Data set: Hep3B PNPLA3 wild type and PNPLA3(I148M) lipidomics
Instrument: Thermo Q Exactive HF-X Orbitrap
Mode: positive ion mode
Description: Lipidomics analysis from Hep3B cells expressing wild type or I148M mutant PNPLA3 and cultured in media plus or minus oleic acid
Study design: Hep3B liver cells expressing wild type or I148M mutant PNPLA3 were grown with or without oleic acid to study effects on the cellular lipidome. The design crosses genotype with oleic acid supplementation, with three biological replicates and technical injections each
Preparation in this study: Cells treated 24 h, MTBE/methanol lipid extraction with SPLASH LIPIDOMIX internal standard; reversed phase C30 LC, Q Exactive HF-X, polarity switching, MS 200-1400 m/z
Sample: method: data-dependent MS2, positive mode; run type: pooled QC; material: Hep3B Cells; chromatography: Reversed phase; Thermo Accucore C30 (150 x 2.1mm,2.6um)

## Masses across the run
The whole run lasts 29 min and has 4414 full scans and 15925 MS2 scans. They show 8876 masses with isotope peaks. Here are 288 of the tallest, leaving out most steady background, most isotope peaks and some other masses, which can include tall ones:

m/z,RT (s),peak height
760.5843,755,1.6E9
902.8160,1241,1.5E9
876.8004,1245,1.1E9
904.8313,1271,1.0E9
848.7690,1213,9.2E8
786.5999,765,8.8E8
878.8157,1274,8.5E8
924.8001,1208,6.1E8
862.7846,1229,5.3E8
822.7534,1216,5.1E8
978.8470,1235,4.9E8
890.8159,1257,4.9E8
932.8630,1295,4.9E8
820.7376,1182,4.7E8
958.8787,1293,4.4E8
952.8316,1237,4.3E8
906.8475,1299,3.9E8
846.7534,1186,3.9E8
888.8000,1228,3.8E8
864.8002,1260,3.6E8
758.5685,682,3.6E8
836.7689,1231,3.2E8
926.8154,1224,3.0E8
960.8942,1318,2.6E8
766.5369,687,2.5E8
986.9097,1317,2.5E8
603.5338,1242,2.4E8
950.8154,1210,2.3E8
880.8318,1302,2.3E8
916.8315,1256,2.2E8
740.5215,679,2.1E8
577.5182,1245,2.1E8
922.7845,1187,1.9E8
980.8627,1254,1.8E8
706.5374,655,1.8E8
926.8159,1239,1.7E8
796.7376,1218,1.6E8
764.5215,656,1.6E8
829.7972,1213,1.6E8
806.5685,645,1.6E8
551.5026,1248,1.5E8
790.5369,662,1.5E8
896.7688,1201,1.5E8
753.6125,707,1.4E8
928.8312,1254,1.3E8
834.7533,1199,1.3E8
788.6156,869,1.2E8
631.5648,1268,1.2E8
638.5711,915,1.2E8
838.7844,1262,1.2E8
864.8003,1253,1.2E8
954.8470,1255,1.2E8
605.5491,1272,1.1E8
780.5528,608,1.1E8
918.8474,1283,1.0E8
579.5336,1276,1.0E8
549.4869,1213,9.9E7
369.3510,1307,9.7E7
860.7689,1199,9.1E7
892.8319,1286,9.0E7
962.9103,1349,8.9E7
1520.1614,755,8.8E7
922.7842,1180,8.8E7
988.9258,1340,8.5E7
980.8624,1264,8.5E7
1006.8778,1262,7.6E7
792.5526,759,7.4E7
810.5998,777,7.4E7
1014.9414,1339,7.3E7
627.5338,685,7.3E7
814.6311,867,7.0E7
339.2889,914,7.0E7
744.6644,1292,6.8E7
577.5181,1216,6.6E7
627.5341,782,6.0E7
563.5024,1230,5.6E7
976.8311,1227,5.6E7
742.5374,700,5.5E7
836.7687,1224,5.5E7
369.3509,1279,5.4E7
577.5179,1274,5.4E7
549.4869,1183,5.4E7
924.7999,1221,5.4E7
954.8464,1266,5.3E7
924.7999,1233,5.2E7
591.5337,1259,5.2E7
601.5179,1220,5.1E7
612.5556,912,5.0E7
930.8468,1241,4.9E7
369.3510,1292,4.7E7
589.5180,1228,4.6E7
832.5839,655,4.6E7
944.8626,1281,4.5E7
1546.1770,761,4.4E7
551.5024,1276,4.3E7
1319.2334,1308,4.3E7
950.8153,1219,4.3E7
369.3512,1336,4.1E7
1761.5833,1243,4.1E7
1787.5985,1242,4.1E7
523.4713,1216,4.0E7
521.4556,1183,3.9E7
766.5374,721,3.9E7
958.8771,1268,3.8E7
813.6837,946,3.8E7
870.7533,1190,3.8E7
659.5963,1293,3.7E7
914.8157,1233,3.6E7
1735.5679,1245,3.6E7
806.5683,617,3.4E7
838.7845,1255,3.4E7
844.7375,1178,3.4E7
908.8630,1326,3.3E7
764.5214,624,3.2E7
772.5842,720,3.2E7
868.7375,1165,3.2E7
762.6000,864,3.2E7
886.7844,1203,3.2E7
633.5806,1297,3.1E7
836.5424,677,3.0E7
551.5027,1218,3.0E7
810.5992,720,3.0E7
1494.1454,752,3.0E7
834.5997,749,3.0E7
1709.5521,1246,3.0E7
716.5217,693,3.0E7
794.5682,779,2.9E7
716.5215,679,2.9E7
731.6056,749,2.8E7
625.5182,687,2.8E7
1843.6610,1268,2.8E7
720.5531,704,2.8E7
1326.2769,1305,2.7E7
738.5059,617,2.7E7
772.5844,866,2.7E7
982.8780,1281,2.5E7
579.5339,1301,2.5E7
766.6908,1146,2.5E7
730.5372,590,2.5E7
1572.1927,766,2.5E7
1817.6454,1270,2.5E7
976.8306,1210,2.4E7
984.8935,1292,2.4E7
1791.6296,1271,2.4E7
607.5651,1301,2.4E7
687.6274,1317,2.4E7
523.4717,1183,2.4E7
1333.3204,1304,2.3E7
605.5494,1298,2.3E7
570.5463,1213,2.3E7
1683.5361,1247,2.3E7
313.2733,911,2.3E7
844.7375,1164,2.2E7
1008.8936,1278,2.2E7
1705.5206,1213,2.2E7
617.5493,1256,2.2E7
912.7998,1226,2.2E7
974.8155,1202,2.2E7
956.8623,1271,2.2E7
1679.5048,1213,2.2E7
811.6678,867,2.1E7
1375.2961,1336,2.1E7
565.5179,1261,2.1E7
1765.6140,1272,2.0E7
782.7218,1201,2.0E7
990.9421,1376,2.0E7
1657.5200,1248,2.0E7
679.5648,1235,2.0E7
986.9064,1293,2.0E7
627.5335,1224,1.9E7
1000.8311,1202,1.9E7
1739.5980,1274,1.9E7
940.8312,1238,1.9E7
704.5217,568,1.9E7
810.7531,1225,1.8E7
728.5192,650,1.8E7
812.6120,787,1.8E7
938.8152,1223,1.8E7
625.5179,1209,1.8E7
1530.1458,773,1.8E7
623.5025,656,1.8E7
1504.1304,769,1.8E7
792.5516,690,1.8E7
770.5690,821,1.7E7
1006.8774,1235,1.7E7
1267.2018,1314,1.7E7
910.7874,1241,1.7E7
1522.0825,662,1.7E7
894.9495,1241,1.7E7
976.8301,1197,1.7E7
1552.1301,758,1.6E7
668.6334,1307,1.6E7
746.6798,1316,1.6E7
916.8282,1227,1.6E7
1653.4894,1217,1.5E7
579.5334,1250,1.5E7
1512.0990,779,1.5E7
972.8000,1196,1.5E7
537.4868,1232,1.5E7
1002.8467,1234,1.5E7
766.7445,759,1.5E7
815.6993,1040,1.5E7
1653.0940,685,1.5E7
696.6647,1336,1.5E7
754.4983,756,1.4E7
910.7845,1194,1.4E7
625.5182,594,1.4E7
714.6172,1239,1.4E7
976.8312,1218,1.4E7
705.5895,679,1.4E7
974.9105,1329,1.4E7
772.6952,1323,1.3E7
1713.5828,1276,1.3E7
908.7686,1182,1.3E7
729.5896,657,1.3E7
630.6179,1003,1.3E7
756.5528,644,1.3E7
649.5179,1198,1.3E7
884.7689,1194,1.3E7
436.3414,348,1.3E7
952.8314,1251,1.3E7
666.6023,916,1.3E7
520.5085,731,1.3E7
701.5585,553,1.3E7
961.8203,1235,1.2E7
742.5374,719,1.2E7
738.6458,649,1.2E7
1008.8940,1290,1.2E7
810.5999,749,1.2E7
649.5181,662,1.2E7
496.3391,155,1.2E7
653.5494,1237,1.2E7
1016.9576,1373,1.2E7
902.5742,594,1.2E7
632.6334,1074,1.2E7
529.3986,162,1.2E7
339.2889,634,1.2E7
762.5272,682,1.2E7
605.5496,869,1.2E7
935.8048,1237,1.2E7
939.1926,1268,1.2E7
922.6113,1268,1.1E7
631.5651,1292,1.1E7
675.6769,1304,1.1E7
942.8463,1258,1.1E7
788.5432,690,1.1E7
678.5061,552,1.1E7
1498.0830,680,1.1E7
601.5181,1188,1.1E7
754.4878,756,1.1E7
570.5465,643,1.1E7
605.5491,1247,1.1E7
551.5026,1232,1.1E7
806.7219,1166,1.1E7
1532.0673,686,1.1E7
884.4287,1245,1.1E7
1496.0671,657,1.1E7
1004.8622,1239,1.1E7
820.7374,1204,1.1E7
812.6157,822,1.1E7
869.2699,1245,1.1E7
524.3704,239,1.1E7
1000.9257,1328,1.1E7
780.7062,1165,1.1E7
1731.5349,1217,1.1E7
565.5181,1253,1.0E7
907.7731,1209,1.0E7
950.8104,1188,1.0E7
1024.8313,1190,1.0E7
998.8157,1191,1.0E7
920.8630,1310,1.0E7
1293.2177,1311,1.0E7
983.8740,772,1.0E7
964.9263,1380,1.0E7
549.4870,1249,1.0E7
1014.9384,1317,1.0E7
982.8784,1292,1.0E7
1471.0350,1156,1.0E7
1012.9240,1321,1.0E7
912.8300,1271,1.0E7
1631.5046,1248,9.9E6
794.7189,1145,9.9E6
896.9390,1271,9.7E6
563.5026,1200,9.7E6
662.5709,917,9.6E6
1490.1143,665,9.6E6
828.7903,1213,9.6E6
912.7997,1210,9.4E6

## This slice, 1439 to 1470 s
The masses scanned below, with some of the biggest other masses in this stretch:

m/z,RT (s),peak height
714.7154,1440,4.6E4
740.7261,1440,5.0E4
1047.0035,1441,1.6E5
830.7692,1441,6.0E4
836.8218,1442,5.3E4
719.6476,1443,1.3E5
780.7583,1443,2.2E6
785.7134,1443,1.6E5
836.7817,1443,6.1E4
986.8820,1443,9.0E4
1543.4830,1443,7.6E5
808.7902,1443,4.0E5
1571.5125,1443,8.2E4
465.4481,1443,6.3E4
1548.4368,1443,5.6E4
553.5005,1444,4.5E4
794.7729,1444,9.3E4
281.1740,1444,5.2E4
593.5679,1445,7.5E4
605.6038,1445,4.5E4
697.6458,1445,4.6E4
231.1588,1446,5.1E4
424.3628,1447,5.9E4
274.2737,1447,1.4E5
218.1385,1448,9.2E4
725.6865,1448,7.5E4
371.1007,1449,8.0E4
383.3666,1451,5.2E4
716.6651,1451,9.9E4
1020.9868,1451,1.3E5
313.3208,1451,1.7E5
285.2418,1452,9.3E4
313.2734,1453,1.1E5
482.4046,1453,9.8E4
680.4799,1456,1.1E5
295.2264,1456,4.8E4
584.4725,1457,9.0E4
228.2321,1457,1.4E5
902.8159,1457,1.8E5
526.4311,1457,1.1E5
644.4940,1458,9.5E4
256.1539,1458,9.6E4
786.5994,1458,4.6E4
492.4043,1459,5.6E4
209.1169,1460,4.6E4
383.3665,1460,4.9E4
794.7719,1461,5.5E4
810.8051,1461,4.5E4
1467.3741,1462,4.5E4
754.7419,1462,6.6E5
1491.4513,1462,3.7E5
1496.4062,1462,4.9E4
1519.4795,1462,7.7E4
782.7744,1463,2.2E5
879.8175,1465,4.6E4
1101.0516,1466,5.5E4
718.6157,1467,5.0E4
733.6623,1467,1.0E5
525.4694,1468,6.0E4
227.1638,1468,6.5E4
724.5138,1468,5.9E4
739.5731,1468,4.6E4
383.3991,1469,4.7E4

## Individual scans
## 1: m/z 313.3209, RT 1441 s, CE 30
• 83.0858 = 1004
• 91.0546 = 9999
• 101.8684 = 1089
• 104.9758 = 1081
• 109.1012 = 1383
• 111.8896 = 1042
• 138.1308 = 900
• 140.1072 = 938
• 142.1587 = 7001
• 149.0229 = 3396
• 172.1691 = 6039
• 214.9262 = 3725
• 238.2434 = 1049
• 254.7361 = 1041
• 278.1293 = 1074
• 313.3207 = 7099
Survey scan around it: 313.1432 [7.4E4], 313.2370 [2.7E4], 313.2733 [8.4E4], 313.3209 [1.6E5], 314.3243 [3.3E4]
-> Ion C19H41N2O+, likely [M+H]+ of C19H40N2O; structure open. This scan alone may not settle the call. The spectrum may be mixed.
Peak assignments:
m/z 83.0858 C6H11+
m/z 91.0546 C7H7+
m/z 109.1012 C8H13+
m/z 140.1072 C8H14NO+
m/z 142.1587 C9H20N+
m/z 172.1691 C10H22NO+
m/z 313.3207 C19H41N2O+ (precursor)

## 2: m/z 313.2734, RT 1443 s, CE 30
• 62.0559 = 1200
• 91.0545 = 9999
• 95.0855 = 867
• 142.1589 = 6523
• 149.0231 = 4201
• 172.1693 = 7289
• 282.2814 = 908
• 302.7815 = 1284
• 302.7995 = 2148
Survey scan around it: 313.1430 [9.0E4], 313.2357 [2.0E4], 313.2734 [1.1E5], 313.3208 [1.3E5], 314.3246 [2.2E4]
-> No confident formula. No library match. The spectrum may be mixed.

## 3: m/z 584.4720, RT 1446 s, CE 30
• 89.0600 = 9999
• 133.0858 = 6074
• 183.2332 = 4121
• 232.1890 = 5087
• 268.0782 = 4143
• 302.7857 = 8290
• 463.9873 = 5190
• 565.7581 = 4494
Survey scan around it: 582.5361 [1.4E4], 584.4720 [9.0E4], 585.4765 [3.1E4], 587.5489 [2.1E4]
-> Best ion formula, uncertain: C30H66NO9+.

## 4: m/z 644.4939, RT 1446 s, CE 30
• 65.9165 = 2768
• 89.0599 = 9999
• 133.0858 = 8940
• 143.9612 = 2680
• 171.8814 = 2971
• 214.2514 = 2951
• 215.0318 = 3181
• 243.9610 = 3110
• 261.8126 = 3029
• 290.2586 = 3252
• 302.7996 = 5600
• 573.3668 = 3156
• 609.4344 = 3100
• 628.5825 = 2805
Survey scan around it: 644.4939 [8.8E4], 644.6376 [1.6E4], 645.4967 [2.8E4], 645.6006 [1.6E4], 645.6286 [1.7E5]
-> Ion C32H70NO11+, likely [M+NH4]+ of C32H66O11; structure open. Much of the strong signal is not assigned to this ion.

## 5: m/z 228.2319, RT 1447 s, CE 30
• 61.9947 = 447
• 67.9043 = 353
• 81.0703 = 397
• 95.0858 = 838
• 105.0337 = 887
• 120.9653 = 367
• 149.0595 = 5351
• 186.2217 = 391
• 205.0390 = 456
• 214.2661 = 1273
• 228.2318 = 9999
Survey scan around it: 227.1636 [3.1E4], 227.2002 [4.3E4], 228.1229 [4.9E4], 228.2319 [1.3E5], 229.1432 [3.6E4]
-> No confident formula. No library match.

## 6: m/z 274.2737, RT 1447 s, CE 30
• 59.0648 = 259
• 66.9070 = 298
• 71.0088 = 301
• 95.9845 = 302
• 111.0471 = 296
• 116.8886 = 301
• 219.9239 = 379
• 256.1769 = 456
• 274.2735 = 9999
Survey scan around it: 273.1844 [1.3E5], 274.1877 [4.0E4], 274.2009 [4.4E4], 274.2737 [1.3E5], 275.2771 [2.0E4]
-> Best ion formula, uncertain: C16H36NO2+.

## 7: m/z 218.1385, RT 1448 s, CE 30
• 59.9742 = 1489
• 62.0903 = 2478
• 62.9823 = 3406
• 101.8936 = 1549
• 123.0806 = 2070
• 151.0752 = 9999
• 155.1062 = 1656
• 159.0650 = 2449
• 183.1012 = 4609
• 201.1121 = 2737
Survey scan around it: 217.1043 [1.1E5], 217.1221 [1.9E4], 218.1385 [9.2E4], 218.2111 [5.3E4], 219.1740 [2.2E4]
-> Composition C10H20NO4+; not identified further.
Peak assignments:
m/z 123.0806 C8H11O+
m/z 151.0752 C9H11O2+
m/z 155.1062 C9H15O2+ (CH5NO2 lost)
m/z 159.0650 C7H11O4+ (C3H9N lost)
m/z 183.1012 C10H15O3+ (H2O + NH3 lost)
m/z 201.1121 C10H17O4+ (NH3 lost)

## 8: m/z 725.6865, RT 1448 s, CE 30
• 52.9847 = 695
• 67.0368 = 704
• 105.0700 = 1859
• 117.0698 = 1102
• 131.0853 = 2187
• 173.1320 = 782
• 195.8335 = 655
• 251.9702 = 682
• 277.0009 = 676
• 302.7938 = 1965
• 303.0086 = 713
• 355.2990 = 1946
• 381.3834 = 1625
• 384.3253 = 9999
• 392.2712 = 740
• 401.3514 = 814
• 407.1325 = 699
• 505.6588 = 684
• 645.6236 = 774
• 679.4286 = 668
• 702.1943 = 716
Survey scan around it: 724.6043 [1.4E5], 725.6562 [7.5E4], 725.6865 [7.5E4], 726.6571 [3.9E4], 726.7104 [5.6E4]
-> No confident formula. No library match. The spectrum may be mixed.

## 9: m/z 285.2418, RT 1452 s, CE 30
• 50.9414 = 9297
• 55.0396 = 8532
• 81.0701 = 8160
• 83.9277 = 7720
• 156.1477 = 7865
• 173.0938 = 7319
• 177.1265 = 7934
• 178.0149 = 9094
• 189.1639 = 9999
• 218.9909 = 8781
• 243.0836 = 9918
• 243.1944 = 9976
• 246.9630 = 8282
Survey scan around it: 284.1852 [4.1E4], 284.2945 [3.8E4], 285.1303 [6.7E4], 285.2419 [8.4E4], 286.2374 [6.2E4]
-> Best ion formula, uncertain: C17H33O3+. Much of the strong signal is not assigned to this ion. The spectrum may be mixed.

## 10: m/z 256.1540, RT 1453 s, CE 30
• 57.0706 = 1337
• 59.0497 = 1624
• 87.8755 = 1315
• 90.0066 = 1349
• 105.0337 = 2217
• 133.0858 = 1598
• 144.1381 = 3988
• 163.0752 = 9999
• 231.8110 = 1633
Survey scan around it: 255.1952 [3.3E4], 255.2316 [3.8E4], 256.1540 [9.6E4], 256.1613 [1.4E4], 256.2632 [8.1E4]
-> Composition C13H22NO4+; not identified further.
Peak assignments:
m/z 57.0706 C4H9+
m/z 59.0497 C3H7O+
m/z 105.0337 C7H5O+
m/z 133.0858 C6H13O3+
m/z 163.0752 C10H11O2+

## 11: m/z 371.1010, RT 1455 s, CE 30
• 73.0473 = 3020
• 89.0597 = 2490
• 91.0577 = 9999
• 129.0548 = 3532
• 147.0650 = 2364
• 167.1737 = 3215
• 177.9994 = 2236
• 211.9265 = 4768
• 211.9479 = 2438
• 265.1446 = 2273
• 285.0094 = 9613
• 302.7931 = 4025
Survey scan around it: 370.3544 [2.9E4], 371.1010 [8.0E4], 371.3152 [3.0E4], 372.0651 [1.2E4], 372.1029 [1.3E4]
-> No confident formula. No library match.

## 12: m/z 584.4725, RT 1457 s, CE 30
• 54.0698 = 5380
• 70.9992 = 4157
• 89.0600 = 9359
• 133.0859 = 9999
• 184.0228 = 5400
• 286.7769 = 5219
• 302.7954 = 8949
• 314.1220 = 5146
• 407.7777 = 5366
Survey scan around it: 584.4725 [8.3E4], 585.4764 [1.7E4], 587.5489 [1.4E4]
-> Best ion formula, uncertain: C30H66NO9+.

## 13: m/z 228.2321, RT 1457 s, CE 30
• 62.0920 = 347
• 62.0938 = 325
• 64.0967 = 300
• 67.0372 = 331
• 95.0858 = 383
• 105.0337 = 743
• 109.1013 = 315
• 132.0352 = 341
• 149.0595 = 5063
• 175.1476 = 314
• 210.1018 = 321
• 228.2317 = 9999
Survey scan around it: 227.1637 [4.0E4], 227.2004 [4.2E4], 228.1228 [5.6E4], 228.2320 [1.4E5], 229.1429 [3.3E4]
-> Best ion formula, uncertain: C14H30NO+. The call may need more than this one scan.

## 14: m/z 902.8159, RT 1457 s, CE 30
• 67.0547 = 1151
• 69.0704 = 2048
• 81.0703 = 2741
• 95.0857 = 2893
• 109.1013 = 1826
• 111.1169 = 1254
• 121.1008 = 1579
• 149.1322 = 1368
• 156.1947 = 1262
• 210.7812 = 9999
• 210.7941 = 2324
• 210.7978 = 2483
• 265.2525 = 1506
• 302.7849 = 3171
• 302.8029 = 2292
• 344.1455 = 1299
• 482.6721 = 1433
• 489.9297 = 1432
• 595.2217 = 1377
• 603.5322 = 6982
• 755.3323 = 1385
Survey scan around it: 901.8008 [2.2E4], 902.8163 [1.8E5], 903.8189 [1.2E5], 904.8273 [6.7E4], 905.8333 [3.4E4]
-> Best ion formula, uncertain: C57H108NO6+. Much of the strong signal is not assigned to this ion.

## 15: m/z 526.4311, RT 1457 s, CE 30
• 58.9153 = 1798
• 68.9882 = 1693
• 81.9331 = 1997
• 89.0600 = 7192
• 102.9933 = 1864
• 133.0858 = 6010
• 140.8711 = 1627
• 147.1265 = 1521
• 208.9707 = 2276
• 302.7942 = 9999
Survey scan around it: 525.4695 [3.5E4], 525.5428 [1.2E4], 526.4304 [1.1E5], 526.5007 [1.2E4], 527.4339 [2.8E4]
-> No confident formula. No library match.

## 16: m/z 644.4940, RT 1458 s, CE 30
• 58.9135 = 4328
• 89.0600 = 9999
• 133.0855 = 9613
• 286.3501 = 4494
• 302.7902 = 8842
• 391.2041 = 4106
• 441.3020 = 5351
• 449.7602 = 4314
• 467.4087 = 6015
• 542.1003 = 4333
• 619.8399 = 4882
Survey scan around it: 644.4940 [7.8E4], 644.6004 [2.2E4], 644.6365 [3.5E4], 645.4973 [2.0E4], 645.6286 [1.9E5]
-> Best ion formula, uncertain: C32H70NO11+.

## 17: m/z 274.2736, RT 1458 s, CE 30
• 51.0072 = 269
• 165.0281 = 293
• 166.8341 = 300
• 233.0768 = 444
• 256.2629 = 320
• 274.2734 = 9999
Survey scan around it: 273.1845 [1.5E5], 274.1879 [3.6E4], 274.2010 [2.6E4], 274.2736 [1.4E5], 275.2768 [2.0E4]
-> Best ion formula, uncertain: C16H36NO2+.

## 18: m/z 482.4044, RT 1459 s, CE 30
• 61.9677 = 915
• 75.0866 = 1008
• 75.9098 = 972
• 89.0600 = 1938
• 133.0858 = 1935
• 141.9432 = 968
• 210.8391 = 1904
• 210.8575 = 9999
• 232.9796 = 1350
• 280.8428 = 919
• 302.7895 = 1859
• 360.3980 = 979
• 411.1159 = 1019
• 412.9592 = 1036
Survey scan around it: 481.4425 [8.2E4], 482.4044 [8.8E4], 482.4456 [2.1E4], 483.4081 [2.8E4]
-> No confident formula. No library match.

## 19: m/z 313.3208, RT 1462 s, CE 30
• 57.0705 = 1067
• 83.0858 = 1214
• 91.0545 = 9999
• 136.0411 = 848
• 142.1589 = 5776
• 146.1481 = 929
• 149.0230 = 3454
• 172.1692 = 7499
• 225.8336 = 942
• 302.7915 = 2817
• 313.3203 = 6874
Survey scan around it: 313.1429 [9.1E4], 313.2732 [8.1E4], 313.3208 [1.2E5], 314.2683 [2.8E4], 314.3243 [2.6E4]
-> Ion C19H41N2O+, likely [M+H]+ of C19H40N2O; structure open. The spectrum may be mixed.
Peak assignments:
m/z 57.0705 C4H9+
m/z 83.0858 C6H11+
m/z 91.0545 C7H7+
m/z 142.1589 C9H20N+
m/z 172.1692 C10H22NO+
m/z 313.3203 C19H41N2O+ (precursor)

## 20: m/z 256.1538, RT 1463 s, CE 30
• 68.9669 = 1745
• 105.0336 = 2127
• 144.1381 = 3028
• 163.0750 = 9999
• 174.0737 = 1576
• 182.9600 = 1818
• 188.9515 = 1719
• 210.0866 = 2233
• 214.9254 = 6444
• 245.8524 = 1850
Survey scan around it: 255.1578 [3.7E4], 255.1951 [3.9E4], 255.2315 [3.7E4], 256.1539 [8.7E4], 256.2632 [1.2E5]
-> Composition C13H22NO4+; not identified further. Another ion of the same compound would help confirm this. The spectrum may be mixed.

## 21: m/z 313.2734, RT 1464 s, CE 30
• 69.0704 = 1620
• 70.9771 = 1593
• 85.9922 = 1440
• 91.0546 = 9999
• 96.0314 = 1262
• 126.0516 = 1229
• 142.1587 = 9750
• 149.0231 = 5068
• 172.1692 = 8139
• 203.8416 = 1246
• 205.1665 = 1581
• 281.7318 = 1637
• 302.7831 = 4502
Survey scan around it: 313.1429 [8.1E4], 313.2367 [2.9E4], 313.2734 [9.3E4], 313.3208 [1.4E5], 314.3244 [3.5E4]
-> No confident formula. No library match. The spectrum may be mixed.

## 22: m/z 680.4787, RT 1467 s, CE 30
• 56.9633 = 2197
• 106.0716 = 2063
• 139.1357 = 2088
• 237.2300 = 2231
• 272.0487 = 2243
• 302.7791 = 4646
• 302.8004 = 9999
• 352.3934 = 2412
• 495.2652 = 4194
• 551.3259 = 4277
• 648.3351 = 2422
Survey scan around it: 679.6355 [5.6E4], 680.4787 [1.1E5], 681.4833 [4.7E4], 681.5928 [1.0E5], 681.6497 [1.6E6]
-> Best ion formula, uncertain: C42H67NO4P+. Another ion of the same compound would help confirm this. Much of the strong signal is not assigned to this ion.

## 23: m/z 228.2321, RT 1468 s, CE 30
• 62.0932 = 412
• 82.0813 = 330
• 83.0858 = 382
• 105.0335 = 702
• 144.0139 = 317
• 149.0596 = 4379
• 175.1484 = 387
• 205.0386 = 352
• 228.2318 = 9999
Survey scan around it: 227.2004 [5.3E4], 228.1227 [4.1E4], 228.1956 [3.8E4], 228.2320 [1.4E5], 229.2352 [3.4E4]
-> No confident formula. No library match.

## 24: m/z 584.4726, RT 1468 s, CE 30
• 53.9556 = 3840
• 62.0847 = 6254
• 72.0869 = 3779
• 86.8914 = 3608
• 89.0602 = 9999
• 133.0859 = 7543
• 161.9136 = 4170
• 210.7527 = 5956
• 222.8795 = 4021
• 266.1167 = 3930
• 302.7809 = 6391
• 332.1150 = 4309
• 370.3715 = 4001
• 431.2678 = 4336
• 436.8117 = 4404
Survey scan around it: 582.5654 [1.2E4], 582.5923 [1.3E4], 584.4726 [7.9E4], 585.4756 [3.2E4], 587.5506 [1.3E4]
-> Ion C30H66NO9+, likely [M+NH4]+ of C30H62O9; structure open. Much of the strong signal is not assigned to this ion.

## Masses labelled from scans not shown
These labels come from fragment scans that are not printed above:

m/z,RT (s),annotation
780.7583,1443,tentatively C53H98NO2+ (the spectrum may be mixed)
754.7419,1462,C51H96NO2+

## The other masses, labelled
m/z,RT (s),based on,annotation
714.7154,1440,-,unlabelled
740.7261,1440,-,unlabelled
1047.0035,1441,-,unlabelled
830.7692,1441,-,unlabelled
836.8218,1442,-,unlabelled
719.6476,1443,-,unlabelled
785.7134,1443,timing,probably [M+Na]+ of the molecule that gives 780.7583 (tentatively C53H94O2)
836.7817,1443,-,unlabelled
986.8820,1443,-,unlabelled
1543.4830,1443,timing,probably [2M+NH4]+ of the molecule that gives 780.7583 (tentatively C53H94O2)
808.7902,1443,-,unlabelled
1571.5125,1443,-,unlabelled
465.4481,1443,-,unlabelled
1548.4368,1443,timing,probably [2M+Na]+ of the molecule that gives 780.7583 (tentatively C53H94O2)
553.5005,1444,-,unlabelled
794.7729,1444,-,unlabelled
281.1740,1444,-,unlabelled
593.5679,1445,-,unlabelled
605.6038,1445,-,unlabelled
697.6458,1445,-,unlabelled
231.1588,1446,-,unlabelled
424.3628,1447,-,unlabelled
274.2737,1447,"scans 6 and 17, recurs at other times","tentatively C16H36NO2+ (perhaps background, or a peak's tail)"
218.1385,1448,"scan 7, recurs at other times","C10H20NO4+ (perhaps background, or a peak's tail)"
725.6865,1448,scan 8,unlabelled
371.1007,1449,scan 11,unlabelled
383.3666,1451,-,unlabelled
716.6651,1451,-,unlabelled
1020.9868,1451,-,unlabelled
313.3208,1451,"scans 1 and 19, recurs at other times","probably C19H40N2O [M+H]+ (the spectrum may be mixed) (perhaps background, or a peak's tail)"
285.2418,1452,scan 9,tentatively C17H33O3+ (the spectrum may be mixed)
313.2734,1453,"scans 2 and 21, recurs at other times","unlabelled (perhaps background, or a peak's tail)"
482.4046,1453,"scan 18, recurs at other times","unlabelled (perhaps background, or a peak's tail)"
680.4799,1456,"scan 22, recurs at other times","tentatively C42H67NO4P+ (the spectrum may be mixed) (perhaps background, or a peak's tail)"
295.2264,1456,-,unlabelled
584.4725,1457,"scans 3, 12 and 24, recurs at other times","probably C30H62O9 [M+NH4]+ (the spectrum may be mixed) (perhaps background, or a peak's tail)"
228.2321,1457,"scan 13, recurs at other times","tentatively C14H30NO+ (perhaps background, or a peak's tail)"
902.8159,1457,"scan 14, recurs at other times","tentatively C57H108NO6+ (the spectrum may be mixed) (perhaps background, or a peak's tail)"
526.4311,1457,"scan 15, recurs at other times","unlabelled (perhaps background, or a peak's tail)"
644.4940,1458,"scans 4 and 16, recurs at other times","probably C32H66O11 [M+NH4]+ (the spectrum may be mixed) (perhaps background, or a peak's tail)"
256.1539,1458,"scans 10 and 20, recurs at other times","C13H22NO4+ (perhaps background, or a peak's tail)"
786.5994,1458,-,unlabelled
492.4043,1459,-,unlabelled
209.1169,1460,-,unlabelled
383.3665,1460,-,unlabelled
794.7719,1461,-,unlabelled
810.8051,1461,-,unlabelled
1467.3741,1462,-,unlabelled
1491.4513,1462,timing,probably [2M+NH4]+ of the molecule that gives 754.7419 (C51H92O2)
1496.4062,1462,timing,probably [2M+Na]+ of the molecule that gives 754.7419 (C51H92O2)
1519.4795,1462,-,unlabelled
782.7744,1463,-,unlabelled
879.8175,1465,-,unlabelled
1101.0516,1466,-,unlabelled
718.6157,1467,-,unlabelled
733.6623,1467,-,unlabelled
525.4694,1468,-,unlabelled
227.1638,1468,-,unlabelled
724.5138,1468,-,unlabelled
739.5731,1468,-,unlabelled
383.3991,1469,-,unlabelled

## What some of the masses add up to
- At 1443 s, 4 masses probably come from one molecule, C53H94O2: 780.7583 [M+NH4]+, 785.7134 [M+Na]+, 1548.4368 [2M+Na]+ and 1543.4830 [2M+NH4]+.
- At 1462 s, 3 masses probably come from one molecule, C51H92O2: 754.7419 [M+NH4]+, 1496.4062 [2M+Na]+ and 1491.4513 [2M+NH4]+.